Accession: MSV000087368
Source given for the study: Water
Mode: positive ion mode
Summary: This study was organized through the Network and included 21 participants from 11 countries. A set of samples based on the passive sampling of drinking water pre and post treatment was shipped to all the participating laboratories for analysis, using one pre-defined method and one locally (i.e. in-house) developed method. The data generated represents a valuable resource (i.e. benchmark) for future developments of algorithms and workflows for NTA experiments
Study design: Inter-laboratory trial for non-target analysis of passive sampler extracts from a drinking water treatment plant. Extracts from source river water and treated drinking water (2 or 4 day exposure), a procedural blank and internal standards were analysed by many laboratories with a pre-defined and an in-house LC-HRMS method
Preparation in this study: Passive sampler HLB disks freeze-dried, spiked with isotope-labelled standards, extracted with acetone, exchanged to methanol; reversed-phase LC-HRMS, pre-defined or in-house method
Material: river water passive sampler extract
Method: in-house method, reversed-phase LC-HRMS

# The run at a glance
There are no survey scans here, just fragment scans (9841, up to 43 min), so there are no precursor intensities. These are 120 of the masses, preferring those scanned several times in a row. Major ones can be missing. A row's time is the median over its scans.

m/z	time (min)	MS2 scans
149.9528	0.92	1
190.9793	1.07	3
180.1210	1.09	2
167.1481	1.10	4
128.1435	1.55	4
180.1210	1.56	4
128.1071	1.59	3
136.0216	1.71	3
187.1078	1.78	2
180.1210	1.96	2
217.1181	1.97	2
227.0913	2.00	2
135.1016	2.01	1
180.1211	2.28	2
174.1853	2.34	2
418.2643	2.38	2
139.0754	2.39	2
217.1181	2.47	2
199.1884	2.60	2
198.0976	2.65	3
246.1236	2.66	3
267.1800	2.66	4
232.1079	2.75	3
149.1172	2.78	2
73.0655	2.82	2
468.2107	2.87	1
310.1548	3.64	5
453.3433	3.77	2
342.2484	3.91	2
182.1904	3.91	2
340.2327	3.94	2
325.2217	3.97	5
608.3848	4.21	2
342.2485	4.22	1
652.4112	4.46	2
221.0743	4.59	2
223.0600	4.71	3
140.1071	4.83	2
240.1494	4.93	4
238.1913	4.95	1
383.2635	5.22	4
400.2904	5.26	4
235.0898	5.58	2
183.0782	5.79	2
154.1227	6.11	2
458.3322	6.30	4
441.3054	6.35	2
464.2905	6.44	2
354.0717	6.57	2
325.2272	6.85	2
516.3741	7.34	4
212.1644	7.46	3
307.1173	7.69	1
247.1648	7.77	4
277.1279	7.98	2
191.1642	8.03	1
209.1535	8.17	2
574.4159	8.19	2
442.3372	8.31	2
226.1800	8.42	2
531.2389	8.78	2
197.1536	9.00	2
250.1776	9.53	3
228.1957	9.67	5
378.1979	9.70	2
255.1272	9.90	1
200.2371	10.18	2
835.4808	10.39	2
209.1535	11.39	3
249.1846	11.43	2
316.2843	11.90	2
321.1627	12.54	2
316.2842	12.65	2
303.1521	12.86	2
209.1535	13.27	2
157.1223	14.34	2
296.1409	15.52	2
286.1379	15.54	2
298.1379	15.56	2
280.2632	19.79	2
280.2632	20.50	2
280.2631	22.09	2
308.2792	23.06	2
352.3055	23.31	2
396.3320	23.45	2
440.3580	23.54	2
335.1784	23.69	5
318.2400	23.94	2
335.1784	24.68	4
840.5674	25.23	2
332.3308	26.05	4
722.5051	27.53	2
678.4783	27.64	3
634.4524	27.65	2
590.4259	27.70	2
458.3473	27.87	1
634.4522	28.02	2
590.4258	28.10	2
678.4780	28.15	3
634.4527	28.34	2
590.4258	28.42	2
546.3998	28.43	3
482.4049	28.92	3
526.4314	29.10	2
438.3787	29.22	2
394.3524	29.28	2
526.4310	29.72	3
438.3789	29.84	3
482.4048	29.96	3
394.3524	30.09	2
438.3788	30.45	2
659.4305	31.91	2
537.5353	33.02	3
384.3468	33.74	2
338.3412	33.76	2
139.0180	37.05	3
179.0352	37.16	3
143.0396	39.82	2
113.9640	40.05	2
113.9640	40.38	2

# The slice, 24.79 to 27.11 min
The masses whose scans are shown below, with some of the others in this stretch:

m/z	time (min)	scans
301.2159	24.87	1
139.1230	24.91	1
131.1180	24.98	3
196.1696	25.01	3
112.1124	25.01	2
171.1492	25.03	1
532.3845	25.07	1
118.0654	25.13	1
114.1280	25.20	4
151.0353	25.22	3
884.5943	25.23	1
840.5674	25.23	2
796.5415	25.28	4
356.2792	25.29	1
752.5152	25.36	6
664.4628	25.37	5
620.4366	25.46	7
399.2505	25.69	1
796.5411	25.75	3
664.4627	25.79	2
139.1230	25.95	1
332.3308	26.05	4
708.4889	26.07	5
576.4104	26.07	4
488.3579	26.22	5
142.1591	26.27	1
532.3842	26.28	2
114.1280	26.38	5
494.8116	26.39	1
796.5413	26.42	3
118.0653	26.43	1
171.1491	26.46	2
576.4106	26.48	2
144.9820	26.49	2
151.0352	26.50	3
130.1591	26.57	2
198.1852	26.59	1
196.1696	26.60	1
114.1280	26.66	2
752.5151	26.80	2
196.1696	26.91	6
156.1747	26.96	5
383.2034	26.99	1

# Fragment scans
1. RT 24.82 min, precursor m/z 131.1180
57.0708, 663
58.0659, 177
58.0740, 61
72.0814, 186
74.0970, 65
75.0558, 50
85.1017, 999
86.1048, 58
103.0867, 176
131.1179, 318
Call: Ion C6H15N2O+, likely [M+H]+ of C6H14N2O; structure open. Confidence 0.93.
Peak assignments:
57.0708: C4H9+
58.0659: C3H8N+
72.0814: C4H10N+
74.0970: C4H12N+
75.0558: C2H7N2O+
103.0867: C4H11N2O+
131.1179: C6H15N2O+ precursor
Ranked candidates for C6H14N2O [M+H]+:
N-butyl-N-ethylnitrous amide, CCCCN(CC)N=O: 0.31
none of these: 0.69

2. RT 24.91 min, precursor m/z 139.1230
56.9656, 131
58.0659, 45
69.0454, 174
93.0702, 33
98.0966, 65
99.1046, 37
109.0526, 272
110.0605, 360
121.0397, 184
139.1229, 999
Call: Ion formula probably C8H15N2+. The call may need more than this one scan.

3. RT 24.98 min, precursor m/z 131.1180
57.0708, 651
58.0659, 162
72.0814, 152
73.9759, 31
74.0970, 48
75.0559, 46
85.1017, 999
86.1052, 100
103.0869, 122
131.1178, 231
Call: Ion C6H15N2O+, likely [M+H]+ of C6H14N2O; structure open.

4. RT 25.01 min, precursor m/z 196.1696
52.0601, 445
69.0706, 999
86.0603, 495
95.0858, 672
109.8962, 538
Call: Ion C12H22NO+, likely [M+H]+ of C12H21NO; structure open. Confidence 0.80.
Peak assignments:
69.0706: C5H9+
86.0603: C4H8NO+
95.0858: C7H11+
Ranked candidates for C12H21NO [M+H]+:
CC12CCC(CC1=NCCO)C2(C)C: 0.15
1-(2,2-dimethylhex-5-enyl)pyrrolidin-3-one, C=CCCC(C)(C)CN1CCC(=O)C1: 0.06
none of these: 0.79

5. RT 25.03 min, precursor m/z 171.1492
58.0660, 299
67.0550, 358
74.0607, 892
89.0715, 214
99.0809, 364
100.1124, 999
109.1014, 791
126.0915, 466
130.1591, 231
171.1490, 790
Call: Ion C9H19N2O+, likely [M+H]+ of C9H18N2O; structure open. Confidence 0.87.
Peak assignments:
58.0660: C3H8N+
67.0550: C5H7+
74.0607: C3H8NO+
89.0715: C3H9N2O+
99.0809: C6H11O+
100.1124: C6H14N+
109.1014: C8H13+
126.0915: C7H12NO+
171.1490: C9H19N2O+ precursor

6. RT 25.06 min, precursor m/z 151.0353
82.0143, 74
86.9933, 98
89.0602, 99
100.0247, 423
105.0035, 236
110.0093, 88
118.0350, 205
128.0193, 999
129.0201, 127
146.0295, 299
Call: Likely magnesium adduct ion: MgC5H7N2O2+. Confidence 0.79.

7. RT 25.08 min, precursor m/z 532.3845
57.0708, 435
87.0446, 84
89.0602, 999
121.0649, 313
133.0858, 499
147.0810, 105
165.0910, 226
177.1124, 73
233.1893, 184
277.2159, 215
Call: [M+NH4]+ of C28H50O8, probably CC(C)(C)CC(C)(C)c1ccc(OCCOCCOCCOCCOCCOCCOCCO)cc1. Confidence 0.78.
Peak assignments:
57.0708: C4H9+
87.0446: C4H7O2+
121.0649: C8H9O+
147.0810: C10H11O+
165.0910: C10H13O2+
233.1893: C16H25O+
277.2159: C18H29O2+
Ranked candidates for C28H50O8 [M+NH4]+:
CC(C)(C)CC(C)(C)c1ccc(OCCOCCOCCOCCOCCOCCOCCO)cc1: 0.78
none of these: 0.22

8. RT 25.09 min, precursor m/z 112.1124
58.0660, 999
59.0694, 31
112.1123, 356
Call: Ion formula probably C7H14N+. The call may need more than this one scan. Confidence 0.68.
Peak assignments:
58.0660: C3H8N+
112.1123: C7H14N+ precursor
Ranked candidates for C7H14N [M]+:
1,1-dimethyl-3,6-dihydro-2H-pyridin-1-ium, C[N+]1(C)CC=CCC1: 0.26
none of these: 0.74

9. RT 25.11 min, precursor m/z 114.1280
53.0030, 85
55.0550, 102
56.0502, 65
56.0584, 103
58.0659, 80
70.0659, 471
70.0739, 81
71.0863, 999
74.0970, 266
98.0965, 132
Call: Ion formula probably C7H16N+. Confidence 0.67.
Peak assignments:
55.0550: C4H7+
56.0502: C3H6N+
58.0659: C3H8N+
70.0659: C4H8N+
71.0863: C5H11+
74.0970: C4H12N+
98.0965: C6H12N+

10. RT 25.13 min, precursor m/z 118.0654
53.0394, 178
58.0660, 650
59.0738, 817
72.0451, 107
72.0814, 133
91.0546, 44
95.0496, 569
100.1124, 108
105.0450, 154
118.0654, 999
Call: Ion formula probably C8H8N+. The call may need more than this one scan.

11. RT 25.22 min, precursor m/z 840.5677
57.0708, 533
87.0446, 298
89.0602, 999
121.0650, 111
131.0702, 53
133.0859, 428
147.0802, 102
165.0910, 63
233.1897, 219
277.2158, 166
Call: Tentatively Triton X-100.14, CC(C)(C)CC(C)(C)c1ccc(OCCOCCOCCOCCOCCOCCOCCOCCOCCOCCOCCOCCOCCOCCO)cc1 or a related isomer (C42H78O15, [M+NH4]+). Confidence 0.53.
Peak assignments:
57.0708: C4H9+
87.0446: C4H7O2+
89.0602: C4H9O2+
121.0650: C8H9O+
131.0702: C6H11O3+
133.0859: C6H13O3+
147.0802: C10H11O+
165.0910: C10H13O2+
233.1897: C16H25O+
277.2158: C18H29O2+
Ranked candidates for C42H78O15 [M+NH4]+:
Triton X-100.14, CC(C)(C)CC(C)(C)c1ccc(OCCOCCOCCOCCOCCOCCOCCOCCOCCOCCOCCOCCOCCOCCO)cc1: 0.46
CCCCCCCCc1ccc(OCCOCCOCCOCCOCCOCCOCCOCCOCCOCCOCCOCCOCCOCCO)cc1: 0.03
none of these: 0.51

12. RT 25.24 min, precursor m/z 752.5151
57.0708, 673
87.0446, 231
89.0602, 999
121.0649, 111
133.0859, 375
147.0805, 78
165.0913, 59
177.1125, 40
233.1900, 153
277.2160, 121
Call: [M+NH4]+ of C38H70O13, probably CC(C)(C)CC(C)(C)c1ccc(OCCOCCOCCOCCOCCOCCOCCOCCOCCOCCOCCOCCO)cc1. Confidence 0.75.
Peak assignments:
57.0708: C4H9+
87.0446: C4H7O2+
89.0602: C4H9O2+
121.0649: C8H9O+
133.0859: C6H13O3+
147.0805: C10H11O+
165.0913: C10H13O2+
233.1900: C16H25O+
277.2160: C18H29O2+
Ranked candidates for C38H70O13 [M+NH4]+:
CC(C)(C)CC(C)(C)c1ccc(OCCOCCOCCOCCOCCOCCOCCOCCOCCOCCOCCOCCO)cc1: 0.75
CCCCCCCCc1ccc(OCCOCCOCCOCCOCCOCCOCCOCCOCCOCCOCCOCCO)cc1: 0.04
none of these: 0.21

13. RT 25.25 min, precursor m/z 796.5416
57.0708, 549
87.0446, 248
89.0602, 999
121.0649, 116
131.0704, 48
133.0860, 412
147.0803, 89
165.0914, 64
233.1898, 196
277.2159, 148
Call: Ion C40H78NO14+, likely [M+NH4]+ of C40H74O14; structure open. Confidence 0.97.
Peak assignments:
57.0708: C4H9+
87.0446: C4H7O2+
89.0602: C4H9O2+
121.0649: C8H9O+
131.0704: C6H11O3+
133.0860: C6H13O3+
147.0803: C10H11O+
165.0914: C10H13O2+
233.1898: C16H25O+
277.2159: C18H29O2+
Ranked candidates for C40H74O14 [M+NH4]+:
Triton X-100.13, CC(C)(C)CC(C)(C)c1ccc(OCCOCCOCCOCCOCCOCCOCCOCCOCCOCCOCCOCCOCCO)cc1: 0.48
CCCCCCCCc1ccc(OCCOCCOCCOCCOCCOCCOCCOCCOCCOCCOCCOCCOCCO)cc1: 0.15
none of these: 0.37

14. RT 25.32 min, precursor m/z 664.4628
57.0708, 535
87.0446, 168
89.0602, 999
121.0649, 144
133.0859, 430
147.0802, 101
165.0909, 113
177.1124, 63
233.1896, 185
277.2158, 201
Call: Ion C34H66NO11+, likely [M+NH4]+ of C34H62O11; structure open. Confidence 0.98.
Peak assignments:
57.0708: C4H9+
87.0446: C4H7O2+
89.0602: C4H9O2+
121.0649: C8H9O+
133.0859: C6H13O3+
147.0802: C10H11O+
165.0909: C10H13O2+
177.1124: C8H17O4+
233.1896: C16H25O+
277.2158: C18H29O2+
Ranked candidates for C34H62O11 [M+NH4]+:
Oxtoxynol-10, CC(C)(C)CC(C)(C)c1ccc(OCCOCCOCCOCCOCCOCCOCCOCCOCCOCCO)cc1: 0.48
CCCCCCCCc1ccc(OCCOCCOCCOCCOCCOCCOCCOCCOCCOCCO)cc1: 0.10
none of these: 0.42

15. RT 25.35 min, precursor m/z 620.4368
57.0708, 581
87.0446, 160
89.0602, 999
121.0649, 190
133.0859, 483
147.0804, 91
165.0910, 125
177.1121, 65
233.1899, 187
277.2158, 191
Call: Ion C32H62NO10+, likely [M+NH4]+ of C32H58O10; structure open. Confidence 0.97.
Peak assignments:
57.0708: C4H9+
87.0446: C4H7O2+
89.0602: C4H9O2+
121.0649: C8H9O+
133.0859: C6H13O3+
147.0804: C10H11O+
165.0910: C10H13O2+
177.1121: C8H17O4+
233.1899: C16H25O+
277.2158: C18H29O2+
Ranked candidates for C32H58O10 [M+NH4]+:
Igepal CA, CC(C)(C)CC(C)(C)c1ccc(OCCOCCOCCOCCOCCOCCOCCOCCOCCO)cc1: 0.48
CCCCCCCCc1ccc(OCCOCCOCCOCCOCCOCCOCCOCCOCCO)cc1: 0.10
none of these: 0.42

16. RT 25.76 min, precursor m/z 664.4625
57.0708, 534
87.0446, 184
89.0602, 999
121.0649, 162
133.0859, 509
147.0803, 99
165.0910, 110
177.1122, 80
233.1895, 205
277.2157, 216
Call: Ion C34H66NO11+, likely [M+NH4]+ of C34H62O11; structure open. Confidence 0.98.
Peak assignments:
57.0708: C4H9+
87.0446: C4H7O2+
89.0602: C4H9O2+
121.0649: C8H9O+
133.0859: C6H13O3+
147.0803: C10H11O+
165.0910: C10H13O2+
177.1122: C8H17O4+
233.1895: C16H25O+
277.2157: C18H29O2+
Ranked candidates for C34H62O11 [M+NH4]+:
Oxtoxynol-10, CC(C)(C)CC(C)(C)c1ccc(OCCOCCOCCOCCOCCOCCOCCOCCOCCOCCO)cc1: 0.48
CCCCCCCCc1ccc(OCCOCCOCCOCCOCCOCCOCCOCCOCCOCCO)cc1: 0.10
none of these: 0.42

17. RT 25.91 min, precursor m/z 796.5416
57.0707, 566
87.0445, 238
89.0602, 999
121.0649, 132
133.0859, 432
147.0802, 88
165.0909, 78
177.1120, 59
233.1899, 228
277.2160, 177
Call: Ion C40H78NO14+, likely [M+NH4]+ of C40H74O14; structure open. Confidence 0.97.
Peak assignments:
57.0707: C4H9+
87.0445: C4H7O2+
89.0602: C4H9O2+
121.0649: C8H9O+
133.0859: C6H13O3+
147.0802: C10H11O+
165.0909: C10H13O2+
177.1120: C8H17O4+
233.1899: C16H25O+
277.2160: C18H29O2+
Ranked candidates for C40H74O14 [M+NH4]+:
Triton X-100.13, CC(C)(C)CC(C)(C)c1ccc(OCCOCCOCCOCCOCCOCCOCCOCCOCCOCCOCCOCCOCCO)cc1: 0.48
CCCCCCCCc1ccc(OCCOCCOCCOCCOCCOCCOCCOCCOCCOCCOCCOCCOCCO)cc1: 0.15
none of these: 0.37

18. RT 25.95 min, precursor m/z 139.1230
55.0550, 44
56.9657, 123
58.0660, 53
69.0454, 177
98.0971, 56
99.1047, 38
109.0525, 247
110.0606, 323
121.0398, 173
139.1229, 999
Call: Ion formula probably C8H15N2+. The call may need more than this one scan.

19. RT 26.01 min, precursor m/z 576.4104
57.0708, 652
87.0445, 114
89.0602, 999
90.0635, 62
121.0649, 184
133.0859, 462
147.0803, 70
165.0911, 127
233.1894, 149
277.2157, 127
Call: [M+NH4]+ of C30H54O9; best candidate, uncertain: Anapoe-X-114, CC(C)(C)CC(C)(C)c1ccc(OCCOCCOCCOCCOCCOCCOCCOCCO)cc1. Confidence 0.52.
Peak assignments:
57.0708: C4H9+
87.0445: C4H7O2+
89.0602: C4H9O2+
121.0649: C8H9O+
133.0859: C6H13O3+
147.0803: C10H11O+
165.0911: C10H13O2+
233.1894: C16H25O+
277.2157: C18H29O2+
Ranked candidates for C30H54O9 [M+NH4]+:
Anapoe-X-114, CC(C)(C)CC(C)(C)c1ccc(OCCOCCOCCOCCOCCOCCOCCOCCO)cc1: 0.52
CCCCCCCCc1ccc(OCCOCCOCCOCCOCCOCCOCCOCCO)cc1: 0.11
none of these: 0.37

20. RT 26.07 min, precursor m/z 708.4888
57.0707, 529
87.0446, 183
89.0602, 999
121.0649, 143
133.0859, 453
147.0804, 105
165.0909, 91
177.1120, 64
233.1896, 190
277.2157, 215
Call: [M+NH4]+ of C36H66O12, probably Octoxynol-11, CC(C)(C)CC(C)(C)c1ccc(OCCOCCOCCOCCOCCOCCOCCOCCOCCOCCOCCO)cc1. Confidence 0.76.
Peak assignments:
57.0707: C4H9+
87.0446: C4H7O2+
89.0602: C4H9O2+
121.0649: C8H9O+
133.0859: C6H13O3+
147.0804: C10H11O+
165.0909: C10H13O2+
177.1120: C8H17O4+
233.1896: C16H25O+
277.2157: C18H29O2+
Ranked candidates for C36H66O12 [M+NH4]+:
Octoxynol-11, CC(C)(C)CC(C)(C)c1ccc(OCCOCCOCCOCCOCCOCCOCCOCCOCCOCCOCCO)cc1: 0.76
CCCCCCCCc1ccc(OCCOCCOCCOCCOCCOCCOCCOCCOCCOCCOCCO)cc1: 0.03
none of these: 0.21

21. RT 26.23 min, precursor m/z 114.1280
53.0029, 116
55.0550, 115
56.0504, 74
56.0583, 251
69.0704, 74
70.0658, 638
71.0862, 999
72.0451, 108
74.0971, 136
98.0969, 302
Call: Ion formula probably C7H16N+. Confidence 0.67.
Peak assignments:
55.0550: C4H7+
56.0504: C3H6N+
69.0704: C5H9+
70.0658: C4H8N+
71.0862: C5H11+
74.0971: C4H12N+
98.0969: C6H12N+

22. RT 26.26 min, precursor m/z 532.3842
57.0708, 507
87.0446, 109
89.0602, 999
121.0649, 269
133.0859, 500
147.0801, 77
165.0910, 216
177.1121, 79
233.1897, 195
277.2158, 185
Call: [M+NH4]+ of C28H50O8, probably CC(C)(C)CC(C)(C)c1ccc(OCCOCCOCCOCCOCCOCCOCCO)cc1. Confidence 0.78.
Peak assignments:
57.0708: C4H9+
87.0446: C4H7O2+
121.0649: C8H9O+
147.0801: C10H11O+
165.0910: C10H13O2+
233.1897: C16H25O+
277.2158: C18H29O2+
Ranked candidates for C28H50O8 [M+NH4]+:
CC(C)(C)CC(C)(C)c1ccc(OCCOCCOCCOCCOCCOCCOCCO)cc1: 0.78
none of these: 0.22

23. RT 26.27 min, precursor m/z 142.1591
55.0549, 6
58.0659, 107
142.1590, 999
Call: Composition C9H20N+; not identified further. Confidence 1.00.
Peak assignments:
55.0549: C4H7+
58.0659: C3H8N+
142.1590: C9H20N+ precursor
Ranked candidates for C9H20N [M]+:
1,1-dimethyl-2-propylpyrrolidin-1-ium, CCCC1CCC[N+]1(C)C: 0.16
1,1,2,2,3-pentamethylpyrrolidin-1-ium, CC1CC[N+](C)(C)C1(C)C: 0.07
1,1,3,5-tetramethylpiperidin-1-ium, CC1CC(C)C[N+](C)(C)C1: 0.07
none of these: 0.70

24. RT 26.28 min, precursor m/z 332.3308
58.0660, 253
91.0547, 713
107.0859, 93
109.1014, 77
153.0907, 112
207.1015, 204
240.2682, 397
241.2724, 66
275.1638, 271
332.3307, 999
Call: Likely Benzyl-dimethyl-tetradecylammonium, CCCCCCCCCCCCCC[N+](C)(C)Cc1ccccc1 or a close isomer (C23H42N, [M]+). Confidence 0.73. Likely class: Benzene and substituted derivatives.
Peak assignments:
58.0660: C3H8N+
91.0547: C7H7+
107.0859: C8H11+
109.1014: C8H13+
240.2682: C16H34N+
332.3307: C23H42N+ precursor

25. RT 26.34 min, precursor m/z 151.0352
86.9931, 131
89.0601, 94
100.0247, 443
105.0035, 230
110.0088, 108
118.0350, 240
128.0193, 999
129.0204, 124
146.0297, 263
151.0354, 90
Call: Likely magnesium adduct ion: MgC5H7N2O2+. Confidence 0.79.

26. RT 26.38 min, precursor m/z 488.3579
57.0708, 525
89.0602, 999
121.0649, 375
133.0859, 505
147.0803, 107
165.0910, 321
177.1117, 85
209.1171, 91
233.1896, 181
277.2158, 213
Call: [M+NH4]+ of C26H46O7, probably CC(C)(C)CC(C)(C)c1ccc(OCCOCCOCCOCCOCCOCCO)cc1. Confidence 0.77.
Peak assignments:
57.0708: C4H9+
121.0649: C8H9O+
147.0803: C10H11O+
165.0910: C10H13O2+
209.1171: C12H17O3+
233.1896: C16H25O+
Ranked candidates for C26H46O7 [M+NH4]+:
CC(C)(C)CC(C)(C)c1ccc(OCCOCCOCCOCCOCCOCCO)cc1: 0.77
none of these: 0.23

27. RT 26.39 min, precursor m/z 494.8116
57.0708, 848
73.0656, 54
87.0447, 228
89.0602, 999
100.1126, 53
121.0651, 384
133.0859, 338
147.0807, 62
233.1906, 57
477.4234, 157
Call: Small ions: 133.0859 C6H13O3+, 121.0651 C8H9O+, 100.1126 C6H14N+, 89.0602 C4H9O2+. Possible markers: 133.0859 (polyethylene glycol unit), 89.0602 (polyethylene glycol unit). No confident formula. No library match.

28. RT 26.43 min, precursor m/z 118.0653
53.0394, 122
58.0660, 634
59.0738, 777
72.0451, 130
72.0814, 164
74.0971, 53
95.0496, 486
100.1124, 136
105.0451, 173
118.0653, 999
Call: Ion formula probably C8H8N+. The call may need more than this one scan.

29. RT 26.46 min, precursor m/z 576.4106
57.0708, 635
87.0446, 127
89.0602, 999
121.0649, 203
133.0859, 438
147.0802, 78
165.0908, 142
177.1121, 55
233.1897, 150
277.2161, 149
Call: [M+NH4]+ of C30H54O9, probably Anapoe-X-114, CC(C)(C)CC(C)(C)c1ccc(OCCOCCOCCOCCOCCOCCOCCOCCO)cc1. Confidence 0.72. Likely class: Benzene and substituted derivatives.
Peak assignments:
57.0708: C4H9+
87.0446: C4H7O2+
89.0602: C4H9O2+
121.0649: C8H9O+
133.0859: C6H13O3+
147.0802: C10H11O+
165.0908: C10H13O2+
177.1121: C8H17O4+
233.1897: C16H25O+
277.2161: C18H29O2+
Ranked candidates for C30H54O9 [M+NH4]+:
Anapoe-X-114, CC(C)(C)CC(C)(C)c1ccc(OCCOCCOCCOCCOCCOCCOCCOCCO)cc1: 0.72
none of these: 0.28

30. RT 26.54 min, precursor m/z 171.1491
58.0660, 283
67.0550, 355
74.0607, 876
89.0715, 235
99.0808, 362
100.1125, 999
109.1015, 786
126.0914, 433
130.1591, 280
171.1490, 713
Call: Ion C9H19N2O+, likely [M+H]+ of C9H18N2O; structure open. Confidence 0.87.
Peak assignments:
58.0660: C3H8N+
67.0550: C5H7+
74.0607: C3H8NO+
89.0715: C3H9N2O+
99.0808: C6H11O+
100.1125: C6H14N+
109.1015: C8H13+
126.0914: C7H12NO+
171.1490: C9H19N2O+ precursor

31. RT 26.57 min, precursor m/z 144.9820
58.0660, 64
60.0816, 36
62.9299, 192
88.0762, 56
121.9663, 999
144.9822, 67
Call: Reads as inorganic or metal-containing ion. A better scan would help confirm this. Confidence 0.78.

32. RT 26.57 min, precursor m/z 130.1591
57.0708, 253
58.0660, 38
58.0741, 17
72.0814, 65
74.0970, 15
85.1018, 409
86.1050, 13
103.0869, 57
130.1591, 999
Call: Composition C8H20N+; not identified further. Confidence 0.97.
Peak assignments:
57.0708: C4H9+
58.0660: C3H8N+
72.0814: C4H10N+
85.1018: C6H13+
130.1591: C8H20N+ precursor

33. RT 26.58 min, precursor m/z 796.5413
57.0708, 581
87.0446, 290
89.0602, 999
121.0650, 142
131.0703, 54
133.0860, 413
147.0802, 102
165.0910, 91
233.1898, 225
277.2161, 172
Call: Ion C40H78NO14+, likely [M+NH4]+ of C40H74O14; structure open. Confidence 0.97.
Peak assignments:
57.0708: C4H9+
87.0446: C4H7O2+
89.0602: C4H9O2+
121.0650: C8H9O+
131.0703: C6H11O3+
133.0860: C6H13O3+
147.0802: C10H11O+
165.0910: C10H13O2+
233.1898: C16H25O+
277.2161: C18H29O2+
Ranked candidates for C40H74O14 [M+NH4]+:
Triton X-100.13, CC(C)(C)CC(C)(C)c1ccc(OCCOCCOCCOCCOCCOCCOCCOCCOCCOCCOCCOCCOCCO)cc1: 0.48
CCCCCCCCc1ccc(OCCOCCOCCOCCOCCOCCOCCOCCOCCOCCOCCOCCOCCO)cc1: 0.15
none of these: 0.37

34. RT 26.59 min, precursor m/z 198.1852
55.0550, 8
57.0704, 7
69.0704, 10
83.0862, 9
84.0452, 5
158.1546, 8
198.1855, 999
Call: Ion C12H24NO+, likely [M+H]+ of C12H23NO; structure open. Confidence 0.95.
Peak assignments:
55.0550: C4H7+
57.0704: C4H9+
69.0704: C5H9+
83.0862: C6H11+
84.0452: C4H6NO+
158.1546: C9H20NO+
198.1855: C12H24NO+ precursor

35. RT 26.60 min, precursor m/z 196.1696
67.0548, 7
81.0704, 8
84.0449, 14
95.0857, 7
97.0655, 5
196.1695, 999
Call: Ion C12H22NO+, likely [M+H]+ of C12H21NO; structure open. Confidence 0.91.
Peak assignments:
67.0548: C5H7+
81.0704: C6H9+
84.0449: C4H6NO+
95.0857: C7H11+
97.0655: C6H9O+
196.1695: C12H22NO+ precursor
Ranked candidates for C12H21NO [M+H]+:
Calyxamine B, CC(=O)C=C1CC(C)(C)NC(C)(C)C1: 0.10
none of these: 0.90

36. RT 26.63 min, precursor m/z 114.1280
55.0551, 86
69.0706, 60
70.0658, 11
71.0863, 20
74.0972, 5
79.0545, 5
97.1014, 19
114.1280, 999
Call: Ion C7H16N+, likely [M+H]+ of C7H15N; structure open. Confidence 0.99.
Peak assignments:
55.0551: C4H7+
69.0706: C5H9+
70.0658: C4H8N+
71.0863: C5H11+
74.0972: C4H12N+
97.1014: C7H13+
114.1280: C7H16N+ precursor
Ranked candidates for C7H15N [M+H]+:
Azocane, C1CCCNCCC1: 0.10
2,6-Dimethylpiperidine, CC1CCCC(C)N1: 0.04
hept-6-en-1-amine, C=CCCCCCN: 0.03
N-ethenyl-3-methylbutan-1-amine, C=CNCCC(C)C: 0.03
none of these: 0.80

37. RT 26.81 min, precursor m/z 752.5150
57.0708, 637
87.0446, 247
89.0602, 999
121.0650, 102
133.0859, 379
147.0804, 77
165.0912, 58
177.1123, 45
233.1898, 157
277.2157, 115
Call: [M+NH4]+ of C38H70O13, probably CC(C)(C)CC(C)(C)c1ccc(OCCOCCOCCOCCOCCOCCOCCOCCOCCOCCOCCOCCO)cc1. Confidence 0.75.
Peak assignments:
57.0708: C4H9+
87.0446: C4H7O2+
89.0602: C4H9O2+
121.0650: C8H9O+
133.0859: C6H13O3+
147.0804: C10H11O+
165.0912: C10H13O2+
177.1123: C8H17O4+
233.1898: C16H25O+
277.2157: C18H29O2+
Ranked candidates for C38H70O13 [M+NH4]+:
CC(C)(C)CC(C)(C)c1ccc(OCCOCCOCCOCCOCCOCCOCCOCCOCCOCCOCCOCCO)cc1: 0.75
CCCCCCCCc1ccc(OCCOCCOCCOCCOCCOCCOCCOCCOCCOCCOCCOCCO)cc1: 0.04
none of these: 0.21

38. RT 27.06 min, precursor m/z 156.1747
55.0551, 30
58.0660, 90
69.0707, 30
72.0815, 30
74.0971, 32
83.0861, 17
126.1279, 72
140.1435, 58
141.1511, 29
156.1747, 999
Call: Composition C10H22N+; not identified further. Confidence 1.00.
Peak assignments:
55.0551: C4H7+
58.0660: C3H8N+
69.0707: C5H9+
72.0815: C4H10N+
74.0971: C4H12N+
83.0861: C6H11+
126.1279: C8H16N+
140.1435: C9H18N+
156.1747: C10H22N+ precursor
Ranked candidates for C10H22N [M]+:
1,1,4,4-tetramethylazepan-1-ium, CC1(C)CCC[N+](C)(C)CC1: 0.10
1,1,2,2,3,3-hexamethylpyrrolidin-1-ium, CC1(C)CC[N+](C)(C)C1(C)C: 0.04
none of these: 0.86

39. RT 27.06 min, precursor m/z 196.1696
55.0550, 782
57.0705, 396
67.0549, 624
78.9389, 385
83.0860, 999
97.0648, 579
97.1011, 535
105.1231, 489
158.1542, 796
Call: Composition C12H22NO+; not identified further. Confidence 0.97.
Peak assignments:
55.0550: C4H7+
57.0705: C4H9+
67.0549: C5H7+
83.0860: C6H11+
97.0648: C6H9O+
97.1011: C7H13+
158.1542: C9H20NO+
Ranked candidates for C12H21NO [M+H]+:
N-prop-2-ynylnonanamide, C#CCNC(=O)CCCCCCCC: 0.10
none of these: 0.90

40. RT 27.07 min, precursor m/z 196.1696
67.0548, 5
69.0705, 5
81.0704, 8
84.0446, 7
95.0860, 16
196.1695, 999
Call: Composition C12H22NO+; not identified further. Confidence 1.00.
Peak assignments:
67.0548: C5H7+
69.0705: C5H9+
81.0704: C6H9+
84.0446: C4H6NO+
95.0860: C7H11+
196.1695: C12H22NO+ precursor

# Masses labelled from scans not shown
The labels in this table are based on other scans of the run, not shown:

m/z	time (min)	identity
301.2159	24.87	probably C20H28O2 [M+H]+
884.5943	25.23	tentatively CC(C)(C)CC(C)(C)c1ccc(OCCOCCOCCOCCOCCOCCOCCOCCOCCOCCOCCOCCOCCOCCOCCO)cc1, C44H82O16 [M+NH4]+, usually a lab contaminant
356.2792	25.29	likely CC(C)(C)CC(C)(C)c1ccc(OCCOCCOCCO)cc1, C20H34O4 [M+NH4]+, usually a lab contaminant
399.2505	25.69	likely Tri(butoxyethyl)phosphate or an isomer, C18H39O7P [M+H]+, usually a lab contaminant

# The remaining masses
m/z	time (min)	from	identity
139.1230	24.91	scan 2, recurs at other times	tentatively C8H15N2+ (perhaps background, or a peak's tail)
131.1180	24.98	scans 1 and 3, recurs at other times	probably C6H14N2O [M+H]+ (perhaps background, or a peak's tail)
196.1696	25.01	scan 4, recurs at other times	probably C12H21NO [M+H]+ (perhaps background, or a peak's tail)
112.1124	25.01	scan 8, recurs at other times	tentatively C7H14N+ (perhaps background, or a peak's tail)
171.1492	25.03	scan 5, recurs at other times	probably C9H18N2O [M+H]+ (perhaps background, or a peak's tail)
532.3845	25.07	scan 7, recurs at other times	likely CC(C)(C)CC(C)(C)c1ccc(OCCOCCOCCOCCOCCOCCOCCO)cc1, C28H50O8 [M+NH4]+, usually a lab contaminant (perhaps background, or a peak's tail)
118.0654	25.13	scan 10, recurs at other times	tentatively C8H8N+ (perhaps background, or a peak's tail)
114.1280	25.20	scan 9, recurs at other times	tentatively C7H16N+ (perhaps background, or a peak's tail)
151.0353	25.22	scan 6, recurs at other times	probably a magnesium adduct ion (perhaps background, or a peak's tail)
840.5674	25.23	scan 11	tentatively Triton X-100.14 or an isomer, C42H78O15 [M+NH4]+, usually a lab contaminant
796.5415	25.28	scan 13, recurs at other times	probably C40H74O14 [M+NH4]+ (perhaps background, or a peak's tail)
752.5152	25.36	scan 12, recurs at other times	likely CC(C)(C)CC(C)(C)c1ccc(OCCOCCOCCOCCOCCOCCOCCOCCOCCOCCOCCOCCO)cc1, C38H70O13 [M+NH4]+, usually a lab contaminant (perhaps background, or a peak's tail)
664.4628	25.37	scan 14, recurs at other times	probably C34H62O11 [M+NH4]+ (perhaps background, or a peak's tail)
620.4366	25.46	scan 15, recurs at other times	probably C32H58O10 [M+NH4]+ (perhaps background, or a peak's tail)
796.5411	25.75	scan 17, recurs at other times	probably C40H74O14 [M+NH4]+ (perhaps background, or a peak's tail)
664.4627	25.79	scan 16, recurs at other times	probably C34H62O11 [M+NH4]+ (perhaps background, or a peak's tail)
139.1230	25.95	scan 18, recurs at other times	tentatively C8H15N2+ (perhaps background, or a peak's tail)
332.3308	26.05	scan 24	likely Benzyl-dimethyl-tetradecylammonium or an isomer, C23H42N [M]+, usually a lab contaminant
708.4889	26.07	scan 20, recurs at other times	likely Octoxynol-11, C36H66O12 [M+NH4]+, usually a lab contaminant (perhaps background, or a peak's tail)
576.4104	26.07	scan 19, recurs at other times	tentatively Anapoe-X-114, C30H54O9 [M+NH4]+, usually a lab contaminant (perhaps background, or a peak's tail)
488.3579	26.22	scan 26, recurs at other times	likely CC(C)(C)CC(C)(C)c1ccc(OCCOCCOCCOCCOCCOCCO)cc1, C26H46O7 [M+NH4]+, usually a lab contaminant (perhaps background, or a peak's tail)
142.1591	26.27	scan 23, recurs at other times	C9H20N+ (perhaps background, or a peak's tail)
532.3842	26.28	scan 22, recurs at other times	likely CC(C)(C)CC(C)(C)c1ccc(OCCOCCOCCOCCOCCOCCOCCO)cc1, C28H50O8 [M+NH4]+, usually a lab contaminant (perhaps background, or a peak's tail)
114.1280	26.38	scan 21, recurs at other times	tentatively C7H16N+ (perhaps background, or a peak's tail)
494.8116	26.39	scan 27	no label
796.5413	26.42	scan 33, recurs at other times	probably C40H74O14 [M+NH4]+ (perhaps background, or a peak's tail)
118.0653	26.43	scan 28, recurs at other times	tentatively C8H8N+ (perhaps background, or a peak's tail)
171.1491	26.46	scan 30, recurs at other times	probably C9H18N2O [M+H]+ (perhaps background, or a peak's tail)
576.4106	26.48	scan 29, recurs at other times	likely Anapoe-X-114, C30H54O9 [M+NH4]+, usually a lab contaminant (perhaps background, or a peak's tail)
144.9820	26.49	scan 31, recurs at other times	probably an inorganic or metal-containing ion (perhaps background, or a peak's tail)
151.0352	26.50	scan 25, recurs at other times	probably a magnesium adduct ion (perhaps background, or a peak's tail)
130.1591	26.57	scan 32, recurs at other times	C8H20N+ (perhaps background, or a peak's tail)
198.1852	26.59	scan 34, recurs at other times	probably C12H23NO [M+H]+ (perhaps background, or a peak's tail)
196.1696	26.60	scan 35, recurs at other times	probably C12H21NO [M+H]+ (perhaps background, or a peak's tail)
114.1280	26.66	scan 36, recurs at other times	probably C7H15N [M+H]+ (perhaps background, or a peak's tail)
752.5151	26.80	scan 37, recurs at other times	likely CC(C)(C)CC(C)(C)c1ccc(OCCOCCOCCOCCOCCOCCOCCOCCOCCOCCOCCOCCO)cc1, C38H70O13 [M+NH4]+, usually a lab contaminant (perhaps background, or a peak's tail)
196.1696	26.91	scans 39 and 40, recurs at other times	C12H22NO+ (perhaps background, or a peak's tail)
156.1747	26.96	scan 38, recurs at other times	C10H22N+ (perhaps background, or a peak's tail)
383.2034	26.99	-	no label